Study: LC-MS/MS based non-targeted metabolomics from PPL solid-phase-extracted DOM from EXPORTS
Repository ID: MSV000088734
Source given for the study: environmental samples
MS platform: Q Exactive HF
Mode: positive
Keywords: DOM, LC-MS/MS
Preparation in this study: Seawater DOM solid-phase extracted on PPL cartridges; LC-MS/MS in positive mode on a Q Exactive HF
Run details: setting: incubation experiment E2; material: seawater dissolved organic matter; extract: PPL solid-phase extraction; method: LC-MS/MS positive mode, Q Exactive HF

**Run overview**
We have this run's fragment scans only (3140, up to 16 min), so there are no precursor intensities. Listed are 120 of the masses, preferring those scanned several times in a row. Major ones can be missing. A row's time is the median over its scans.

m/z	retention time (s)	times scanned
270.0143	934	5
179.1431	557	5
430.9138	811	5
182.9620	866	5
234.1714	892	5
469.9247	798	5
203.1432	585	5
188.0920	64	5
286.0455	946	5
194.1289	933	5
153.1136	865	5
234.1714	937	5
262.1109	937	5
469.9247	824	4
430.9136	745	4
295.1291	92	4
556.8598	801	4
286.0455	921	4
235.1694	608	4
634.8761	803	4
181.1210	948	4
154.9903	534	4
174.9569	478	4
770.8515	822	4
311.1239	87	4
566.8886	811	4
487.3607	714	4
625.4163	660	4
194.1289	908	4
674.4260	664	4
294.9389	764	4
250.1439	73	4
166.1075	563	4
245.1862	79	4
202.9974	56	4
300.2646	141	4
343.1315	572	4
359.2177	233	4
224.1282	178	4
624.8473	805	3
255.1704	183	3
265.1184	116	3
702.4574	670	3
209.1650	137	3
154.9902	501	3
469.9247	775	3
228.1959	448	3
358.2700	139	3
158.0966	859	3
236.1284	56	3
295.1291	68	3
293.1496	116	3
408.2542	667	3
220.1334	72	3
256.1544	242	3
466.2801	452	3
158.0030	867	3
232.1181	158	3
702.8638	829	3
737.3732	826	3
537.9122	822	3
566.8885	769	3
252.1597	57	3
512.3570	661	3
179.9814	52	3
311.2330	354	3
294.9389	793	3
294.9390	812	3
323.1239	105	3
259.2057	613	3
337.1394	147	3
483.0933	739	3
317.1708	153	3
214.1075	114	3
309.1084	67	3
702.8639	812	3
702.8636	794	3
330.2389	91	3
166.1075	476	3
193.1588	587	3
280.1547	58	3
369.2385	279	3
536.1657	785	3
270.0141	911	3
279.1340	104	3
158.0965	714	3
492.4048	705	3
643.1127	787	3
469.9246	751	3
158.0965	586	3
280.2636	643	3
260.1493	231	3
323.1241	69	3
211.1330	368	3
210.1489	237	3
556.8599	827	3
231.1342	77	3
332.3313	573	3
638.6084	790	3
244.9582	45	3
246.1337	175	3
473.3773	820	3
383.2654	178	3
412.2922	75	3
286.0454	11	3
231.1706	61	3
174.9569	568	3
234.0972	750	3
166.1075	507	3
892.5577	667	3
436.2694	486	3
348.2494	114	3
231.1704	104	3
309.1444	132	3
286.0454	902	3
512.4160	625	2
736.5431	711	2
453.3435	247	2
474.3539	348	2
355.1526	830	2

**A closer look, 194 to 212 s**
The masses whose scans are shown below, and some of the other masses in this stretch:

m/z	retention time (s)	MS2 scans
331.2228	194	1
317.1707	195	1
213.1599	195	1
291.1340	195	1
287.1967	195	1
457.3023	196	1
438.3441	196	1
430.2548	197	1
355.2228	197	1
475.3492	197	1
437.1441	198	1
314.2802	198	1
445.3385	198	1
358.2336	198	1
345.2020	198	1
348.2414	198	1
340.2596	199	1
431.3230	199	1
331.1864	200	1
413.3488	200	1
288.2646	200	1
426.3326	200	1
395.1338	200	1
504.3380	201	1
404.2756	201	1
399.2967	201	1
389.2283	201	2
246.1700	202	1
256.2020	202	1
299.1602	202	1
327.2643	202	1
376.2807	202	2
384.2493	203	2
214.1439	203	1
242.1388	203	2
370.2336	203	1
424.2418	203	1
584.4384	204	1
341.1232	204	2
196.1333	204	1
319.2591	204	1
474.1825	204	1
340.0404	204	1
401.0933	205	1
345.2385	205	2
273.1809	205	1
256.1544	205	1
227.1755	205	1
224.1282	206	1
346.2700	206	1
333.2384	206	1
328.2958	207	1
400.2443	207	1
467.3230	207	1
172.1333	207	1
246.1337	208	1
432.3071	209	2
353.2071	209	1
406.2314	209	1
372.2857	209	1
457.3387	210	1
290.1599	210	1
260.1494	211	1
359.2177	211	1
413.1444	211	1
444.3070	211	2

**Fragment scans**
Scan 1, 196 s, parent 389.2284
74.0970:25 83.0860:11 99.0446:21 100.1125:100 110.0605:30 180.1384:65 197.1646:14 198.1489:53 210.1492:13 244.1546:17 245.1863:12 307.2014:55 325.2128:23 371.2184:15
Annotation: C18H33N2O7+; most likely C18H32N2O7 as [M+H]+. No structure assigned. (p = 0.96).
Assigned peaks:
- 371.2184 C18H31N2O6+ (H2O lost)
- 325.2128 C17H29N2O4+ (CH2O2 + H2O lost)
- 245.1863 C12H25N2O3+ (C6H8O4 lost)
- 244.1546 C12H22NO4+ (C6H11NO3 lost)
- 210.1492 C12H20NO2+ (C6H13NO5 lost)
- 198.1489 C11H20NO2+ (C7H13NO5 lost)
- 197.1646 C11H21N2O+ (C7H12O6 lost)
- 180.1384 C11H18NO+
- 110.0605 C6H8NO+
- 100.1125 C6H14N+
- 99.0446 C5H7O2+
- 83.0860 C6H11+
- 74.0970 C4H12N+

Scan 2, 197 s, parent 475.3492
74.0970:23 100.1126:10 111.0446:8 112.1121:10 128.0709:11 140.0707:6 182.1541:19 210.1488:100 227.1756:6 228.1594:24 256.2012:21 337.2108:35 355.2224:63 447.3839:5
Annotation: Best ion formula, uncertain: C23H47N4O6+. Another ion of the same compound would help confirm this. (p = 0.70).
Assigned peaks:
- 228.1594 C12H22NO3+
- 227.1756 C12H23N2O2+
- 210.1488 C12H20NO2+
- 182.1541 C11H20NO+
- 140.0707 C7H10NO2+
- 128.0709 C6H10NO2+
- 112.1121 C7H14N+
- 111.0446 C6H7O2+
- 100.1126 C6H14N+
- 74.0970 C4H12N+

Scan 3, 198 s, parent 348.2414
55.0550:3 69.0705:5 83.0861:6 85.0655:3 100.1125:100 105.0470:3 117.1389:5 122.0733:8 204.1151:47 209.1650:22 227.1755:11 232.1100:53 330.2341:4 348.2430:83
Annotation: Best ion formula, uncertain: C17H35ClN3O2+. (p = 0.58).
Chance of each structure for C17H34ClN3O2 [M+H]+:
- NCCCCCCNC(=O)CCCCC(=O)NCCCCCCl (in silico), p=0.17
- something else, p=0.83
Assigned peaks:
- 348.2430 precursor
- 232.1100 C11H19ClNO2+ (C6H16N2 lost)
- 227.1755 C12H23N2O2+ (C5H12ClN lost)
- 204.1151 C10H19ClNO+ (C7H16N2O lost)
- 122.0733 C5H13ClN+
- 117.1389 C6H17N2+
- 100.1125 C6H14N+
- 83.0861 C6H11+
- 69.0705 C5H9+

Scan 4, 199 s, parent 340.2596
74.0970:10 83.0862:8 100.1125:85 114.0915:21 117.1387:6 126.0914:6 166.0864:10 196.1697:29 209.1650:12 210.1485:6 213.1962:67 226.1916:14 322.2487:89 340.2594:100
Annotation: C18H34N3O3+; most likely C18H33N3O3 as [M+H]+. No structure assigned. (p = 0.90).
Chance of each structure for C18H33N3O3 [M+H]+:
- O=C1CCCCCNC(=O)CCCCC(=O)NCCCCCCN1 (in silico), p=0.17
- O=C1CCCCCNC(=O)CCCCCNC(=O)CCCCCN1, p=0.12
- something else, p=0.71
Assigned peaks:
- 340.2594 precursor
- 226.1916 C12H24N3O+ (C6H10O2 lost)
- 213.1962 C12H25N2O+ (C6H9NO2 lost)
- 209.1650 C12H21N2O+ (C6H13NO2 lost)
- 196.1697 C12H22NO+ (C6H12N2O2 lost)
- 166.0864 C9H12NO2+ (C9H22N2O lost)
- 126.0914 C7H12NO+
- 117.1387 C6H17N2+
- 114.0915 C6H12NO+
- 100.1125 C6H14N+
- 83.0862 C6H11+
- 74.0970 C4H12N+

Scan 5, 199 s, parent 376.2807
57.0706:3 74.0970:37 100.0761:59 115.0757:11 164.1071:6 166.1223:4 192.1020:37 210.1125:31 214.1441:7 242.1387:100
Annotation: Small ions: 164.1071 C10H14NO+, 115.0757 C6H11O2+, 100.0761 C5H10NO+, 74.0970 C4H12N+. No formula scored well. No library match.

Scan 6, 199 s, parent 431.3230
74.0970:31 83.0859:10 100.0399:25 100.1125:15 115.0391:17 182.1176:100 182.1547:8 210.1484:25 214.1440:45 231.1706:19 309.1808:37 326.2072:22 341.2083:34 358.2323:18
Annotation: Small ions: 115.0391 C5H7O3+, 100.1125 C6H14N+, 100.0399 C4H6NO2+, 83.0859 C6H11+, 74.0970 C4H12N+. No formula scored well. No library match.

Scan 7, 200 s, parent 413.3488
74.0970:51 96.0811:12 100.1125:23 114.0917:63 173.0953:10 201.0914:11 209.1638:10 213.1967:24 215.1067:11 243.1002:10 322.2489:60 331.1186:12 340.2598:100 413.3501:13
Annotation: C22H45N4O3+; most likely C22H44N4O3 as [M+H]+. No structure assigned. A better scan would help confirm this. (p = 0.92).
Assigned peaks:
- 413.3501 precursor
- 340.2598 C18H34N3O3+ (C4H11N lost)
- 215.1067 C14H15O2+
- 213.1967 C12H25N2O+
- 201.0914 C13H13O2+
- 173.0953 C10H11N3+•
- 114.0917 C6H12NO+
- 100.1125 C6H14N+
- 96.0811 C6H10N+
- 74.0970 C4H12N+

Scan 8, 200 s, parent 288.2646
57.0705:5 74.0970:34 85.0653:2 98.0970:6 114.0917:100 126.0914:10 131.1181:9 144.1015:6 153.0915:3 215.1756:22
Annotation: Candidate ion formulas, none certain: C15H34N3O2+ 0.78. Top candidate: [M+H]+ of C15H33N3O2. Under C15H34N3O2+: fragments: 215.1756 C11H23N2O2+, 144.1015 C7H14NO2+, 131.1181 C6H15N2O+, 126.0914 C7H12NO+, 114.0917 C6H12NO+, 98.0970 C6H12N+, 74.0970 C4H12N+, 57.0705 C4H9+. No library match.

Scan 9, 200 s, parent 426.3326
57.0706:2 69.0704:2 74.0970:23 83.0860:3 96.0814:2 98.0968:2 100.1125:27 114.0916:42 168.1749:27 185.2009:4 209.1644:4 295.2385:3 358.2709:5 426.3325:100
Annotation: Neutral losses: C5H8 to 358.2709. Candidate ion formulas, none certain: C23H44N3O4+ 0.60. Top candidate: [M+H]+ of C23H43N3O4. Under C23H44N3O4+: peaks explained: 358.2709 C18H36N3O4+, 295.2385 C17H31N2O2+, 185.2009 C11H25N2+, 168.1749 C11H22N+, 114.0916 C6H12NO+, 100.1125 C6H14N+, 98.0968 C6H12N+, 96.0814 C6H10N+, 83.0860 C6H11+, 74.0970 C4H12N+, 69.0704 C5H9+, 57.0706 C4H9+. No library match.

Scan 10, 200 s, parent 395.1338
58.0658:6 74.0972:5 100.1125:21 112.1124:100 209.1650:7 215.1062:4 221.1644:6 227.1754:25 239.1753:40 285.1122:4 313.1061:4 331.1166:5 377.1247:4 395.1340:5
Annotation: Composition C19H23O9+; not identified further. A better scan would help confirm this. Much of the strong signal is not assigned to this ion.

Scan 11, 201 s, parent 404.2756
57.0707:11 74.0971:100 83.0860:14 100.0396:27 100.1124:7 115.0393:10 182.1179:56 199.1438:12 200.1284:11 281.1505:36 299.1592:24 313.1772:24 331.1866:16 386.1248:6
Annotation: Small ions: 115.0393 C5H7O3+, 100.1124 C6H14N+, 100.0396 C4H6NO2+, 83.0860 C6H11+, 74.0971 C4H12N+. Candidate ion formulas, none certain: C19H38N3O6+ 0.23. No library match.

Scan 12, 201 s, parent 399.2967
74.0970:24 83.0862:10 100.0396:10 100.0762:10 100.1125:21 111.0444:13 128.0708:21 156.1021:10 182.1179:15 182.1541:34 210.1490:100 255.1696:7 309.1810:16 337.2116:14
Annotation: C20H39N4O4+; most likely C20H38N4O4 as [M+H]+. No structure assigned. (p = 0.87).
Assigned peaks:
- 210.1490 C12H20NO2+ (C8H19N3O2 lost)
- 182.1541 C11H20NO+
- 182.1179 C10H16NO2+
- 156.1021 C8H14NO2+
- 128.0708 C6H10NO2+
- 111.0444 C6H7O2+
- 100.1125 C6H14N+
- 100.0762 C5H10NO+
- 100.0396 C4H6NO2+
- 83.0862 C6H11+
- 74.0970 C4H12N+

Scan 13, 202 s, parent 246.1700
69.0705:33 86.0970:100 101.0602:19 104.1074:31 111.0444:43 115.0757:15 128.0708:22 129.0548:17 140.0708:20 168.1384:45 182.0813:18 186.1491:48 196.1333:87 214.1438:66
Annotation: Composition C12H24NO4+; not identified further. (p = 1.00).
Assigned peaks:
- 214.1438 C11H20NO3+ (CH4O lost)
- 196.1333 C11H18NO2+
- 186.1491 C10H20NO2+ (C2H4O2 lost)
- 168.1384 C10H18NO+ (C2H6O3 lost)
- 129.0548 C6H9O3+ (C6H15NO lost)
- 128.0708 C6H10NO2+ (C6H14O2 lost)
- 115.0757 C6H11O2+ (C6H13NO2 lost)
- 111.0444 C6H7O2+
- 104.1074 C5H14NO+ (C7H10O3 lost)
- 101.0602 C5H9O2+ (C7H15NO2 lost)
- 86.0970 C5H12N+ (C7H12O4 lost)
- 69.0705 C5H9+ (C7H15NO4 lost)

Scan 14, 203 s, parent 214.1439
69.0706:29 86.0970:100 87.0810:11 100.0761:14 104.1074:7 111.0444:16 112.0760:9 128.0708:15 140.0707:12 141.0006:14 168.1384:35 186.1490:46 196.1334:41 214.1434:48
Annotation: Composition C11H20NO3+; not identified further. (p = 1.00).
Assigned peaks:
- 214.1434 precursor
- 196.1334 C11H18NO2+ (H2O lost)
- 186.1490 C10H20NO2+ (CO lost)
- 168.1384 C10H18NO+ (CH2O2 lost)
- 140.0707 C7H10NO2+ (C4H10O lost)
- 128.0708 C6H10NO2+ (C5H10O lost)
- 112.0760 C6H10NO+ (C5H10O2 lost)
- 111.0444 C6H7O2+ (C5H13NO lost)
- 104.1074 C5H14NO+ (C6H6O2 lost)
- 100.0761 C5H10NO+ (C6H10O2 lost)
- 87.0810 C5H11O+ (C6H9NO2 lost)
- 86.0970 C5H12N+ (C6H8O3 lost)
- 69.0706 C5H9+ (C6H11NO3 lost)

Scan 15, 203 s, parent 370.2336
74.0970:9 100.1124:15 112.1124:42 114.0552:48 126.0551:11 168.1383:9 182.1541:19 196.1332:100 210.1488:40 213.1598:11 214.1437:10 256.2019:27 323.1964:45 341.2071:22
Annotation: Best ion formula, uncertain: C18H32N3O5+. (p = 0.73).
Assigned peaks:
- 256.2019 C13H26N3O2+ (C5H6O3 lost)
- 214.1437 C11H20NO3+ (C7H12N2O2 lost)
- 213.1598 C11H21N2O2+ (C7H11NO3 lost)
- 210.1488 C12H20NO2+ (C6H12N2O3 lost)
- 196.1332 C11H18NO2+ (C7H14N2O3 lost)
- 182.1541 C11H20NO+ (C7H12N2O4 lost)
- 168.1383 C10H18NO+
- 126.0551 C6H8NO2+
- 114.0552 C5H8NO2+
- 112.1124 C7H14N+
- 100.1124 C6H14N+
- 74.0970 C4H12N+

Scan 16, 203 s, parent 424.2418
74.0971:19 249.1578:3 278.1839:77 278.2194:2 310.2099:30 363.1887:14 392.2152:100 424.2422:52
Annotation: Best ion formula, uncertain: C19H35N3NaO6+. Another ion of the same compound would help confirm this.

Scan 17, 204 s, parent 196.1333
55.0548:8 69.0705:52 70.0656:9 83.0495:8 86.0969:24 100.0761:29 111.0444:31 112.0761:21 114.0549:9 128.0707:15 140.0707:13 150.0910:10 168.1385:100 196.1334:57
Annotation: Composition C11H18NO2+; not identified further. (p = 1.00).
Assigned peaks:
- 196.1334 precursor
- 168.1385 C10H18NO+ (CO lost)
- 150.0910 C9H12NO+ (C2H6O lost)
- 140.0707 C7H10NO2+ (C4H8 lost)
- 128.0707 C6H10NO2+ (C5H8 lost)
- 114.0549 C5H8NO2+ (C6H10 lost)
- 112.0761 C6H10NO+ (C5H8O lost)
- 111.0444 C6H7O2+ (C5H11N lost)
- 100.0761 C5H10NO+ (C6H8O lost)
- 86.0969 C5H12N+ (C6H6O2 lost)
- 83.0495 C5H7O+ (C6H11NO lost)
- 70.0656 C4H8N+ (C7H10O2 lost)
- 69.0705 C5H9+ (C6H9NO2 lost)
- 55.0548 C4H7+ (C7H11NO2 lost)

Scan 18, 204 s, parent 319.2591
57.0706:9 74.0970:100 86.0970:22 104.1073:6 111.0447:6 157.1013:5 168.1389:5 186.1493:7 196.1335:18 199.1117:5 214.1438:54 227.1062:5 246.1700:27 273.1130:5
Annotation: Best ion formula, uncertain: C16H35N2O4+. (p = 0.67).
Assigned peaks:
- 246.1700 C12H24NO4+ (C4H11N lost)
- 186.1493 C10H20NO2+ (C6H15NO2 lost)
- 168.1389 C10H18NO+
- 157.1013 C12H13+
- 111.0447 C6H7O2+
- 104.1073 C5H14NO+
- 86.0970 C5H12N+
- 74.0970 C4H12N+
- 57.0706 C4H9+

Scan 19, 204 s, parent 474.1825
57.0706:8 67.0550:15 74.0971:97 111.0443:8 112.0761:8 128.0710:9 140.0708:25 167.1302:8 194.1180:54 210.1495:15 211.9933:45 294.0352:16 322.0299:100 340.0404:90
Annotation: Small ions: 140.0708 C7H10NO2+, 128.0710 C6H10NO2+, 112.0761 C6H10NO+, 111.0443 C6H7O2+, 74.0971 C4H12N+. No formula scored well. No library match.

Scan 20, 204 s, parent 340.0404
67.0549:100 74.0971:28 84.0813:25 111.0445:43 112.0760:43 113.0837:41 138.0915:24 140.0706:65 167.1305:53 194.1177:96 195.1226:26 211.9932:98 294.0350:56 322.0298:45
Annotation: Neutral losses: H2O to 322.0298, CH2O2 to 294.0350. Small ions: 138.0915 C8H12NO+, 112.0760 C6H10NO+, 111.0445 C6H7O2+, 84.0813 C5H10N+, 74.0971 C4H12N+, 67.0549 C5H7+. Commonly read as 84.0813 (lysine or pipecolate immonium), though other structures fit. No formula scored well. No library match.

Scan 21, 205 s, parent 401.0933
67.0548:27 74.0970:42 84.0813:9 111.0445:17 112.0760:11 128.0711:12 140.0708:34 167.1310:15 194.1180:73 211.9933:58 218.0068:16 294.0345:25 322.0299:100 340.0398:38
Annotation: Small ions: 140.0708 C7H10NO2+, 128.0711 C6H10NO2+, 112.0760 C6H10NO+, 111.0445 C6H7O2+, 84.0813 C5H10N+, 74.0970 C4H12N+, 67.0548 C5H7+. No formula scored well. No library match.

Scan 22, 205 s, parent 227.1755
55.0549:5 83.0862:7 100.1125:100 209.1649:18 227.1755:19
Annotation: Composition C12H23N2O2+; not identified further. (p = 1.00).
Assigned peaks:
- 227.1755 precursor
- 209.1649 C12H21N2O+ (H2O lost)
- 100.1125 C6H14N+ (C6H9NO2 lost)
- 83.0862 C6H11+ (C6H12N2O2 lost)
- 55.0549 C4H7+ (C8H16N2O2 lost)

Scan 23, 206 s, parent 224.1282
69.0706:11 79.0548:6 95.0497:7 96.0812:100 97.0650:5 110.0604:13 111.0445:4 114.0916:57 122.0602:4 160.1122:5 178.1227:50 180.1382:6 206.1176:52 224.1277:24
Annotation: Composition C12H18NO3+; not identified further. (p = 1.00).
Assigned peaks:
- 224.1277 precursor
- 206.1176 C12H16NO2+ (H2O lost)
- 180.1382 C11H18NO+ (CO2 lost)
- 178.1227 C11H16NO+ (CH2O2 lost)
- 160.1122 C11H14N+ (CH2O2 + H2O lost)
- 122.0602 C7H8NO+ (C5H10O2 lost)
- 114.0916 C6H12NO+ (C6H6O2 lost)
- 111.0445 C6H7O2+ (C6H11NO lost)
- 110.0604 C6H8NO+ (C6H10O2 lost)
- 97.0650 C6H9O+ (C6H9NO2 lost)
- 96.0812 C6H10N+ (C6H8O3 lost)
- 95.0497 C6H7O+ (C6H11NO2 lost)
- 79.0548 C6H7+ (C6H11NO3 lost)
- 69.0706 C5H9+ (C7H9NO3 lost)

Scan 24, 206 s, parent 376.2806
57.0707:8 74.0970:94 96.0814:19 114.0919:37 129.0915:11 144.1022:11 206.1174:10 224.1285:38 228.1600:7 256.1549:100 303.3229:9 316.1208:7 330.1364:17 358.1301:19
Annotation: Small ions: 144.1022 C7H14NO2+, 129.0915 C7H13O2+, 114.0919 C6H12NO+, 96.0814 C6H10N+, 74.0970 C4H12N+. Candidate ion formulas, none certain: C18H38N3O5+ 0.18. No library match.

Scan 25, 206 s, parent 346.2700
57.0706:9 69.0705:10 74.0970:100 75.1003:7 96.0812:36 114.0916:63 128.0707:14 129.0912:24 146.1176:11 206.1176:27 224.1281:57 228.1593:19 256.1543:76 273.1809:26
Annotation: Best ion formula, uncertain: C17H36N3O4+. A better scan would help confirm this. (p = 0.82).
Assigned peaks:
- 273.1809 C13H25N2O4+ (C4H11N lost)
- 228.1593 C12H22NO3+ (C5H14N2O lost)
- 146.1176 C7H16NO2+
- 129.0912 C7H13O2+
- 128.0707 C6H10NO2+
- 114.0916 C6H12NO+
- 96.0812 C6H10N+
- 74.0970 C4H12N+
- 69.0705 C5H9+
- 57.0706 C4H9+

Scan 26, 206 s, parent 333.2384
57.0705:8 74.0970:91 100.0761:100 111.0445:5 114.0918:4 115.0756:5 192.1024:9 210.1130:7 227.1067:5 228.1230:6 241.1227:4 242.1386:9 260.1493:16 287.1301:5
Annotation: Best ion formula, uncertain: C16H33N2O5+. (p = 0.67).
Assigned peaks:
- 260.1493 C12H22NO5+ (C4H11N lost)
- 115.0756 C6H11O2+
- 114.0918 C6H12NO+
- 111.0445 C6H7O2+
- 100.0761 C5H10NO+
- 74.0970 C4H12N+
- 57.0705 C4H9+

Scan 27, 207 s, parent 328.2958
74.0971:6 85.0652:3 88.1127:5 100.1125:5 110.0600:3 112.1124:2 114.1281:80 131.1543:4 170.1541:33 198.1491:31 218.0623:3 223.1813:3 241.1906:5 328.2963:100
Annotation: C18H38N3O2+; most likely C18H37N3O2 as [M+H]+. No structure assigned. (p = 0.79).
Chance of each structure for C18H37N3O2 [M+H]+:
- CCCCCNC(=O)CCCCC(=O)NCCCCCCNC (in silico), p=0.11
- something else, p=0.89
Assigned peaks:
- 328.2963 precursor
- 198.1491 C11H20NO2+ (C7H18N2 lost)
- 170.1541 C10H20NO+ (C8H18N2O lost)
- 131.1543 C7H19N2+ (C11H19NO2 lost)
- 114.1281 C7H16N+
- 100.1125 C6H14N+
- 88.1127 C5H14N+
- 74.0971 C4H12N+

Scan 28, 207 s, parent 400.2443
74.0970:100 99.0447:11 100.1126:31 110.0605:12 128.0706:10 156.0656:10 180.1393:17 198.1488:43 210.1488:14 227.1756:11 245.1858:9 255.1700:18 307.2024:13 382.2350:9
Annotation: Best ion formula, uncertain: C19H34N3O6+. (p = 0.79).
Assigned peaks:
- 382.2350 C19H32N3O5+ (H2O lost)
- 307.2024 C17H27N2O3+ (C2H7NO3 lost)
- 227.1756 C12H23N2O2+ (C7H11NO4 lost)
- 210.1488 C12H20NO2+ (C7H14N2O4 lost)
- 198.1488 C11H20NO2+
- 180.1393 C11H18NO+
- 156.0656 C7H10NO3+
- 128.0706 C6H10NO2+
- 110.0605 C6H8NO+
- 100.1126 C6H14N+
- 99.0447 C5H7O2+
- 74.0970 C4H12N+

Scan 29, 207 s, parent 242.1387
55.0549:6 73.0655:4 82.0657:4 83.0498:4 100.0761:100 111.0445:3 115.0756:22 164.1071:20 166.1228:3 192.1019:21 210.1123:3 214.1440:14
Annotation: Composition C12H20NO4+; not identified further. (p = 1.00).
Assigned peaks:
- 214.1440 C11H20NO3+ (CO lost)
- 192.1019 C11H14NO2+
- 164.1071 C10H14NO+ (C2H6O3 lost)
- 115.0756 C6H11O2+ (C6H9NO2 lost)
- 100.0761 C5H10NO+ (C7H10O3 lost)
- 73.0655 C4H9O+ (C8H11NO3 lost)
- 55.0549 C4H7+ (C8H13NO4 lost)

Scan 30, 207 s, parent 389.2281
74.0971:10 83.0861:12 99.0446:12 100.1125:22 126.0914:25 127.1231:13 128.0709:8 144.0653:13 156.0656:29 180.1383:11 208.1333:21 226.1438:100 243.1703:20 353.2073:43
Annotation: C18H33N2O7+; most likely C18H32N2O7 as [M+H]+. No structure assigned. A better scan would help confirm this. (p = 0.90).
Assigned peaks:
- 353.2073 C18H29N2O5+ (2 H2O lost)
- 243.1703 C12H23N2O3+ (C6H10O4 lost)
- 226.1438 C12H20NO3+ (C6H13NO4 lost)
- 208.1333 C12H18NO2+ (C6H15NO5 lost)
- 180.1383 C11H18NO+
- 156.0656 C7H10NO3+
- 144.0653 C6H10NO3+
- 128.0709 C6H10NO2+
- 127.1231 C7H15N2+
- 126.0914 C7H12NO+
- 100.1125 C6H14N+
- 99.0446 C5H7O2+
- 83.0861 C6H11+
- 74.0971 C4H12N+

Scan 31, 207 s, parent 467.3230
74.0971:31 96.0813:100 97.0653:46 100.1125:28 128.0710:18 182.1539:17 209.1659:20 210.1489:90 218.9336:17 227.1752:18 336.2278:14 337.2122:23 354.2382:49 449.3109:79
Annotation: C24H43N4O5+; most likely C24H42N4O5 as [M+H]+. No structure assigned. (p = 0.86).
Assigned peaks:
- 227.1752 C12H23N2O2+
- 210.1489 C12H20NO2+
- 209.1659 C12H21N2O+
- 182.1539 C11H20NO+
- 128.0710 C6H10NO2+
- 100.1125 C6H14N+
- 97.0653 C6H9O+
- 96.0813 C6H10N+
- 74.0971 C4H12N+

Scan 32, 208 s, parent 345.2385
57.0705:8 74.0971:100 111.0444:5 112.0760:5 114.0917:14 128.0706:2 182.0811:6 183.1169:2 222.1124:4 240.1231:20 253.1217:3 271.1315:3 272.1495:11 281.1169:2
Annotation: Best ion formula, uncertain: C17H33N2O5+. (p = 0.55).
Chance of each structure for C17H32N2O5 [M+H]+:
- CC(C)(C)OC(=O)NCCCCCC(=O)NCCCCCC(=O)O, p=0.13
- something else, p=0.87
Assigned peaks:
- 272.1495 C13H22NO5+ (C4H11N lost)
- 182.0811 C9H12NO3+
- 114.0917 C6H12NO+
- 112.0760 C6H10NO+
- 111.0444 C6H7O2+
- 74.0971 C4H12N+
- 57.0705 C4H9+

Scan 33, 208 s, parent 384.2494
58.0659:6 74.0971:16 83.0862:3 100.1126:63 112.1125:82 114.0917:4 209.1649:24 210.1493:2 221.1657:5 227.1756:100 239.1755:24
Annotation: Best ion formula, uncertain: C19H34N3O5+. A better scan would help confirm this. (p = 0.87).
Assigned peaks:
- 239.1755 C13H23N2O2+ (C6H11NO3 lost)
- 227.1756 C12H23N2O2+ (C7H11NO3 lost)
- 221.1657 C13H21N2O+ (C6H13NO4 lost)
- 209.1649 C12H21N2O+ (C7H13NO4 lost)
- 112.1125 C7H14N+
- 100.1126 C6H14N+
- 74.0971 C4H12N+
- 58.0659 C3H8N+

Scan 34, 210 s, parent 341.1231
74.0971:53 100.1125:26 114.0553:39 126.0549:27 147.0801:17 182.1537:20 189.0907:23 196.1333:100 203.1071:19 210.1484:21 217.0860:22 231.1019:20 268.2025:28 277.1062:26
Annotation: Small ions: 114.0553 C5H8NO2+, 100.1125 C6H14N+, 74.0971 C4H12N+. No formula scored well. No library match.

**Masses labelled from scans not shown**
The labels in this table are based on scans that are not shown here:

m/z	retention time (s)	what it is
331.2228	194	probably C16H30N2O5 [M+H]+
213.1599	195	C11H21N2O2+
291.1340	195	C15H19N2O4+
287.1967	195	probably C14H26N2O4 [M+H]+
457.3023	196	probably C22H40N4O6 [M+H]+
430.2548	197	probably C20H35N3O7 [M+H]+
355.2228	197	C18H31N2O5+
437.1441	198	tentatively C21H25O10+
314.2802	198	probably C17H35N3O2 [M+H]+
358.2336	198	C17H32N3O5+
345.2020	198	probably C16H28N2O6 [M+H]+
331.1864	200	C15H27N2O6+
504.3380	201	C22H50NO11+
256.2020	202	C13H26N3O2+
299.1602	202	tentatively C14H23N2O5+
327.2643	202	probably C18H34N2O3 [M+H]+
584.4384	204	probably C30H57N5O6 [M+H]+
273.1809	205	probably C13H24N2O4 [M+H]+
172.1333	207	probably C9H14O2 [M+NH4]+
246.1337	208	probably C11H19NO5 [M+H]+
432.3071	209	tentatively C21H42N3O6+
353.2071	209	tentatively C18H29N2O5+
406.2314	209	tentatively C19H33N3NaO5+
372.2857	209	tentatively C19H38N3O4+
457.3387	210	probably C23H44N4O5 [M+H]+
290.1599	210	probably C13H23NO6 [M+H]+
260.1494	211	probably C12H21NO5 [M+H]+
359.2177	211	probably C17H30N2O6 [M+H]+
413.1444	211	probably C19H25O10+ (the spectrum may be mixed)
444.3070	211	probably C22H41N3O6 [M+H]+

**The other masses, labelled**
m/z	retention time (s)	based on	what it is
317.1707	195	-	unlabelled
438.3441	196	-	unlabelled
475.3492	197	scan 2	tentatively C23H47N4O6+
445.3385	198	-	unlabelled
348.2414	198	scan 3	tentatively C17H35ClN3O2+
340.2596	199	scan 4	probably C18H33N3O3 [M+H]+
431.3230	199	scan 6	unlabelled
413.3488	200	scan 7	probably C22H44N4O3 [M+H]+
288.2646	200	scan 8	unlabelled
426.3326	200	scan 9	unlabelled
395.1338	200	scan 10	probably C19H23O9+ (the spectrum may be mixed)
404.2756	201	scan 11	unlabelled
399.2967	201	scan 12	probably C20H38N4O4 [M+H]+
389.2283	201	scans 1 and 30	probably C18H32N2O7 [M+H]+
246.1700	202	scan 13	C12H24NO4+
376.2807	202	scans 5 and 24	unlabelled
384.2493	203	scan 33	tentatively C19H34N3O5+
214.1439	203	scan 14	C11H20NO3+
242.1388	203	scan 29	C12H20NO4+
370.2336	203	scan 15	tentatively C18H32N3O5+
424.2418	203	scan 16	tentatively C19H35N3NaO6+
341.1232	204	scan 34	unlabelled
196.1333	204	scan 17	C11H18NO2+
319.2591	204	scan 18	tentatively C16H35N2O4+
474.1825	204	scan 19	unlabelled
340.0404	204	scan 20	unlabelled
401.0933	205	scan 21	unlabelled
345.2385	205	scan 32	tentatively C17H33N2O5+
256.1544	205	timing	probably [M+H-NH3]+ of the molecule that gives 273.1809 (C13H24N2O4)
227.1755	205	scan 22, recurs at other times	C12H23N2O2+ (perhaps background, or a peak's tail)
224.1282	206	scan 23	C12H18NO3+
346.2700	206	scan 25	tentatively C17H36N3O4+
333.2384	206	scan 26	tentatively C16H33N2O5+
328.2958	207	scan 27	probably C18H37N3O2 [M+H]+
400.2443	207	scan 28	tentatively C19H34N3O6+
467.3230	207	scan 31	probably C24H42N4O5 [M+H]+

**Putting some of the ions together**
- At 205 s, 2 masses probably come from one molecule, C13H24N2O4: 273.1809 [M+H]+ and 256.1544 [M+H-NH3]+.